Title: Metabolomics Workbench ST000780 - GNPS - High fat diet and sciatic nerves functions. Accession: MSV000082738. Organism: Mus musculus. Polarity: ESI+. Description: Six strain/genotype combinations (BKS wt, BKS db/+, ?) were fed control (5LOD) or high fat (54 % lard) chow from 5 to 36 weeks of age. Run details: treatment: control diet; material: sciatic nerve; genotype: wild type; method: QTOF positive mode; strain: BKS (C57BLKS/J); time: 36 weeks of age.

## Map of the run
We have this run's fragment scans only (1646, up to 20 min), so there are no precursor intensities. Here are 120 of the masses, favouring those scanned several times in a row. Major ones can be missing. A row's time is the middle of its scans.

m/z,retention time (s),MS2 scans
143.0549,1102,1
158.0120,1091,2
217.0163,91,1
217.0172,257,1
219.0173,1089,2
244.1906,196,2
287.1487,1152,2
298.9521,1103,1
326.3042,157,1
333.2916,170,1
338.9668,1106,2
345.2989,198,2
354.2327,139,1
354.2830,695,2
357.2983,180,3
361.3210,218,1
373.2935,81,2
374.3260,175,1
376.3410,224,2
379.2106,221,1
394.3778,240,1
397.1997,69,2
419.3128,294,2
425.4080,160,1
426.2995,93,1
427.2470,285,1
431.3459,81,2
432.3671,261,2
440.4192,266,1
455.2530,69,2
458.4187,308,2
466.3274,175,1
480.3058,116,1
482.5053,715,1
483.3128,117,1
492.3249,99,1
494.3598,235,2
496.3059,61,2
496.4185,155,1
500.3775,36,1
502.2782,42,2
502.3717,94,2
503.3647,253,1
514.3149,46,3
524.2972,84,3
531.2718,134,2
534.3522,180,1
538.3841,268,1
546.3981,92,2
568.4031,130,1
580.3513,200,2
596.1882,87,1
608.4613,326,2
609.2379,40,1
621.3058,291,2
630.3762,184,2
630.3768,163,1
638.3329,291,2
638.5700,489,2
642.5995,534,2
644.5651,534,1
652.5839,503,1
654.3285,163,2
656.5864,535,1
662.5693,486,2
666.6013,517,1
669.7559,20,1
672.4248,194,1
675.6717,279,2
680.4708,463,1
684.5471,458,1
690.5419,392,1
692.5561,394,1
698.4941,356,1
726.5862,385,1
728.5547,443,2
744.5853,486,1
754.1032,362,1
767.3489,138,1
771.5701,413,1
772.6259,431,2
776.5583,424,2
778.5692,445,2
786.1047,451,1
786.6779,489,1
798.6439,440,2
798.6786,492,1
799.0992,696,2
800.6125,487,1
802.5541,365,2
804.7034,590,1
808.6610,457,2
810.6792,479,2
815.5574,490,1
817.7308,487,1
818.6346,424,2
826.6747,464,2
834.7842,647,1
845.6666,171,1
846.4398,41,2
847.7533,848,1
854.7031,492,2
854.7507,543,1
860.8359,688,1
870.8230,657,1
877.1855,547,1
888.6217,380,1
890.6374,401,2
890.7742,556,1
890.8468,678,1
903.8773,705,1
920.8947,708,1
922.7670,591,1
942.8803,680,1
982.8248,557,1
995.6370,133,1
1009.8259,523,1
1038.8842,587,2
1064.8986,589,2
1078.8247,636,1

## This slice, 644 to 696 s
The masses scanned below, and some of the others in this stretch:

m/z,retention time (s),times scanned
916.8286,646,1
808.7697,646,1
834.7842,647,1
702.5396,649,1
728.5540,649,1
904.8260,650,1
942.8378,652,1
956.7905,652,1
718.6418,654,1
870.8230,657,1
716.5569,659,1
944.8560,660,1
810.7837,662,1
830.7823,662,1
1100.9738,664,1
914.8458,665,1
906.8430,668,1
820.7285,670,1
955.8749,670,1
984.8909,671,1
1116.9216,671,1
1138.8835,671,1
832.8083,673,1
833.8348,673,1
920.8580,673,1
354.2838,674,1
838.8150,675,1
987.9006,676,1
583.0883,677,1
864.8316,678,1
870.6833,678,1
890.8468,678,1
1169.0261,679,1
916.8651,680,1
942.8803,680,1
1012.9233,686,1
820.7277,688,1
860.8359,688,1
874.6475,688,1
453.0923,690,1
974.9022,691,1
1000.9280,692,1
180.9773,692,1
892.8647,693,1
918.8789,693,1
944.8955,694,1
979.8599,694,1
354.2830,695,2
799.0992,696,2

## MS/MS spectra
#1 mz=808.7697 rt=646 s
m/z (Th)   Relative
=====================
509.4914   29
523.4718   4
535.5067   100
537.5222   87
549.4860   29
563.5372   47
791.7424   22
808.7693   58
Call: The ion is C51H102NO5+. Confidence 1.00. Likely class: Glycerolipids.
Peaks: 509.4914: C33H65O3+; 535.5067: C35H67O3+; 537.5222: C35H69O3+; 563.5372: C37H71O3+; 808.7693: precursor

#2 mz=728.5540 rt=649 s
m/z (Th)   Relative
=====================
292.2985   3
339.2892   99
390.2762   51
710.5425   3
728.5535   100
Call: The ion is C41H79NO7P+. Confidence 1.00. Likely class: Glycerophospholipids.
Peaks: 339.2892: C21H39O3+; 728.5535: precursor

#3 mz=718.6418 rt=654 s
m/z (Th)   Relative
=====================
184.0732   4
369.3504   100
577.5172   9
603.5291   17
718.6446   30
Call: [M+NH4]+ of CE 22:4, C49H80O2 (rule-based lipid annotation). The chain is known only by its carbons and double bonds.
Peaks: 369.3504: C27H45+; 718.6446: precursor

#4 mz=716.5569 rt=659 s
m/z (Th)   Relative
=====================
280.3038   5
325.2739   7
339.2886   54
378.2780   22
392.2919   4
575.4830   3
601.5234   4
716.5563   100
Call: The ion is C40H79NO7P+. Confidence 1.00. Likely class: Glycerophospholipids.
Peaks: 325.2739: C20H37O3+; 339.2886: C21H39O3+; 575.4830: C33H68O5P+ loss of C7H11NO2; 601.5234: C39H69O4+; 716.5563: precursor

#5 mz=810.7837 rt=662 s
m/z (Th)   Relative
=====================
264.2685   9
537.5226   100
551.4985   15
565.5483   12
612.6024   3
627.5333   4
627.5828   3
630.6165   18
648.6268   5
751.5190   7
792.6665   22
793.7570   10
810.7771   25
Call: Ion C51H104NO5+, likely [M+NH4]+ of C51H100O5; structure open. Confidence 0.92. Likely class: Glycerolipids.
Peaks: 264.2685: C18H34N+; 537.5226: C35H69O3+

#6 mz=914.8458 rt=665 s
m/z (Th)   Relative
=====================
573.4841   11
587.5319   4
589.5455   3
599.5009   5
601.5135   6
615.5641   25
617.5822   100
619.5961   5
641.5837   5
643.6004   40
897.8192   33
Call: Ion C59H112NO5+, likely [M+NH4]+ of C59H108O5; structure open. Confidence 0.92.
Peaks: 573.4841: C37H65O4+; 617.5822: C41H77O3+; 641.5837: C43H77O3+; 643.6004: C43H79O3+

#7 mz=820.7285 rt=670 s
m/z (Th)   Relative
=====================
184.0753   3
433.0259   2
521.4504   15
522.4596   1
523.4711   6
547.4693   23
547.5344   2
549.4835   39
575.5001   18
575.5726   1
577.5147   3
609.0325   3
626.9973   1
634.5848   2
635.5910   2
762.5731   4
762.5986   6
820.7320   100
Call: Ion C51H98NO6+, likely [M+NH4]+ of C51H94O6; structure open. A better scan would help confirm this. Confidence 0.70.
Peaks: 184.0753: C12H10NO+; 523.4711: C33H63O4+; 547.4693: C35H63O4+; 549.4835: C35H65O4+; 575.5001: C37H67O4+; 577.5147: C37H69O4+; 820.7320: precursor

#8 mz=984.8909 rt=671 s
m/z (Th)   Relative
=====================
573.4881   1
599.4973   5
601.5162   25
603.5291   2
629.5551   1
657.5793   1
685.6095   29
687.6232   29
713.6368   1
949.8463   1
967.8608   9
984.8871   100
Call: The ion is C63H118NO6+. Confidence 1.00. Likely class: Glycerolipids.
Peaks: 601.5162: C39H69O4+; 657.5793: C43H77O4+; 685.6095: C45H81O4+; 984.8871: precursor

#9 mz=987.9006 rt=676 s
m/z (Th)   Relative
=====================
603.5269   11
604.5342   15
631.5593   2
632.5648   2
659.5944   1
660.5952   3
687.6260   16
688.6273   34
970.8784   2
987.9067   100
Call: The ion is C62H119N2O6+. Another ion of the same compound would help confirm this. Confidence 0.93.
Peaks: 603.5269: C34H71N2O6+; 604.5342: C38H70NO4+; 631.5593: C36H75N2O6+; 632.5648: C40H74NO4+; 660.5952: C42H78NO4+; 688.6273: C44H82NO4+; 970.8784: C62H116NO6+ loss of NH3; 987.9067: precursor

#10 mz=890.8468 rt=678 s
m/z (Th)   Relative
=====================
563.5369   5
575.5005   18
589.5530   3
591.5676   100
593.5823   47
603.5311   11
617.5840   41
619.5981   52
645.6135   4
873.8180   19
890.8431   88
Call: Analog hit: TG 56:2 | [M+NH4]+ | delta -42.0106 | -C2H2O. 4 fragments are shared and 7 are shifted. Formula C57H108O5, [M+NH4]+. The formula is firmer than the structure.
Peaks: 563.5369: C37H71O3+; 591.5676: C39H75O3+; 593.5823: C39H77O3+; 617.5840: C41H77O3+

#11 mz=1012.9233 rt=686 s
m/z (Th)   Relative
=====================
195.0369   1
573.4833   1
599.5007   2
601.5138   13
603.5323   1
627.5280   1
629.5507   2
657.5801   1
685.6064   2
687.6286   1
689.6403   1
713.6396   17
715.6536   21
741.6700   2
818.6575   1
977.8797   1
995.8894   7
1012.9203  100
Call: The ion is C65H122NO6+.

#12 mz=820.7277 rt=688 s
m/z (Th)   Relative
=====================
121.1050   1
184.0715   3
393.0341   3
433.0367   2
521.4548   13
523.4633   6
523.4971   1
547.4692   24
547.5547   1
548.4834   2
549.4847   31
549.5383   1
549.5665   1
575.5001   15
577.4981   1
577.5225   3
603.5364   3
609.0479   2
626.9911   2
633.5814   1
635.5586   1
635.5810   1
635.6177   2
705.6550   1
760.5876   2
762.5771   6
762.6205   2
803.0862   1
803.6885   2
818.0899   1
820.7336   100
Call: Best ion formula, uncertain: C51H98NO6+. A better scan would help confirm this. Confidence 0.55.
Peaks: 521.4548: C33H61O4+; 547.4692: C35H63O4+; 549.4847: C35H65O4+; 575.5001: C37H67O4+; 577.5225: C37H69O4+; 603.5364: C39H71O4+; 705.6550: C49H85O2+; 820.7336: precursor

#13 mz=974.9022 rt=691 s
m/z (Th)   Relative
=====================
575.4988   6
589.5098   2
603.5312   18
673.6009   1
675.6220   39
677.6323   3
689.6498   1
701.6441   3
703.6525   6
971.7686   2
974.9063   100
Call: Lipid: TG 59:2 (C62H116O6, [M+NH4]+).
Peaks: 603.5312: C39H71O4+; 701.6441: C46H85O4+; 974.9063: precursor

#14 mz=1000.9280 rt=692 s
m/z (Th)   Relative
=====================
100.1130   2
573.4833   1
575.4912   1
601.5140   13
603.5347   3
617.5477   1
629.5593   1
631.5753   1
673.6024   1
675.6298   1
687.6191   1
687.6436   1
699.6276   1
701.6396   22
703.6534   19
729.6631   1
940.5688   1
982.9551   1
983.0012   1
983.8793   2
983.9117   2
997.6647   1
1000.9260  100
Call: The ion is C64H122NO6+. Confidence 0.96. Likely class: Glycerolipids.
Peaks: 603.5347: C39H71O4+; 617.5477: C40H73O4+; 675.6298: C44H83O4+; 701.6396: C46H85O4+; 1000.9260: precursor

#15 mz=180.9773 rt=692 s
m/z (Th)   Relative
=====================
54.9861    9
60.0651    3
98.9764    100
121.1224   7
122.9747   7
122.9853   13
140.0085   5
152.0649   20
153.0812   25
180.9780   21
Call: Likely inorganic or metal-containing ion. Confidence 0.80.

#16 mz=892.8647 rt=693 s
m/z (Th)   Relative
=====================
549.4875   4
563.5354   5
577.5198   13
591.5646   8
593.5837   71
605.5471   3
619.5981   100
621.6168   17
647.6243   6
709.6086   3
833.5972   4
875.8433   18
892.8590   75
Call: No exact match. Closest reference: TG O-58:2 ([M+NH4]+ 946.9161), shifted by -54.0470 (-C4H6). (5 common, 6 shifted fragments) So [M+NH4]+ of C57H110O5. The scaffold is a hypothesis.
Peaks: 619.5981: C41H79O3+; 892.8590: precursor

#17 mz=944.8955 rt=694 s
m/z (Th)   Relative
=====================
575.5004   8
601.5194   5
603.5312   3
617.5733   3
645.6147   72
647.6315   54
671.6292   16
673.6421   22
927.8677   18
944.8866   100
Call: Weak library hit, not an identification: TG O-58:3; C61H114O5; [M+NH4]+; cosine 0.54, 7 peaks. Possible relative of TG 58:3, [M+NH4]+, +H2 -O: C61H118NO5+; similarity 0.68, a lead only. Formula: undetermined.

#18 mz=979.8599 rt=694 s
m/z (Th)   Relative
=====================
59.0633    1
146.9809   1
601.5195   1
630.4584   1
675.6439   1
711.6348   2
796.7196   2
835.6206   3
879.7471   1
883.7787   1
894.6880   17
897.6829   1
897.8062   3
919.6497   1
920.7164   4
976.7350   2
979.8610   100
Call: Elutes with scan 13, and together they fit one molecule, C62H116O6, as [M+NH4]+ there and [M+Na]+ here. The ion is then C62H116NaO6+.

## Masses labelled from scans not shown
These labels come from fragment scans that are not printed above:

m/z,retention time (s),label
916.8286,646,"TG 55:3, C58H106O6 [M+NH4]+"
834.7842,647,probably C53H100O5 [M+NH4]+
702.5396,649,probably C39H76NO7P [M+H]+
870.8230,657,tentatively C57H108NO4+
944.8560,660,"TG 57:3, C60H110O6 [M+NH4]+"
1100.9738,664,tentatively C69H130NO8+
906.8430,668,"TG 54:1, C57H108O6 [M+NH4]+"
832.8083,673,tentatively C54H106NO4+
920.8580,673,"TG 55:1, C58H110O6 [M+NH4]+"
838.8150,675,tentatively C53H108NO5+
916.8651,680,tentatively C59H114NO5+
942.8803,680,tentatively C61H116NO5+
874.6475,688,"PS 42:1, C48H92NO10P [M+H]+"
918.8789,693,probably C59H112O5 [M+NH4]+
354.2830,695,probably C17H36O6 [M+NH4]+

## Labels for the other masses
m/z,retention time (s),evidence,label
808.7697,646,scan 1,C51H102NO5+
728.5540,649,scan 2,C41H79NO7P+
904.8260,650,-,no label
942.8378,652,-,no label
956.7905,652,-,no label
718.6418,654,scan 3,"CE 22:4, C49H80O2 [M+NH4]+"
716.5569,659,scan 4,C40H79NO7P+
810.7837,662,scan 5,probably C51H100O5 [M+NH4]+
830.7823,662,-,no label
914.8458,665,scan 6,probably C59H108O5 [M+NH4]+
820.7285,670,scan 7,probably C51H94O6 [M+NH4]+
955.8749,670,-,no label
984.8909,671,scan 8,C63H118NO6+
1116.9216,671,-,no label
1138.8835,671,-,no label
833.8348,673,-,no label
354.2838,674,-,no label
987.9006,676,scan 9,probably C62H119N2O6+
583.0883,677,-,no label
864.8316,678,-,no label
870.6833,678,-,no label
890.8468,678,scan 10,probably C57H108O5 [M+NH4]+
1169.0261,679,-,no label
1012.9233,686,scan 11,probably C65H122NO6+
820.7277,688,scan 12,tentatively C51H98NO6+
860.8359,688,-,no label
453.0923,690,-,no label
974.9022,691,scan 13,"TG 59:2, C62H116O6 [M+NH4]+"
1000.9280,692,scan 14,C64H122NO6+
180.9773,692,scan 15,probably an inorganic or metal-containing ion
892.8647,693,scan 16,probably C57H110O5 [M+NH4]+
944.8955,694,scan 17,no label
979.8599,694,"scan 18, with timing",probably [M+Na]+ of the molecule that gives 974.9022 (TG 59:2)
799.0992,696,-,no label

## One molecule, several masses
- At 691 s, 2 masses probably come from one molecule, TG 59:2 (C62H116O6): 974.9022 [M+NH4]+ and 979.8599 [M+Na]+.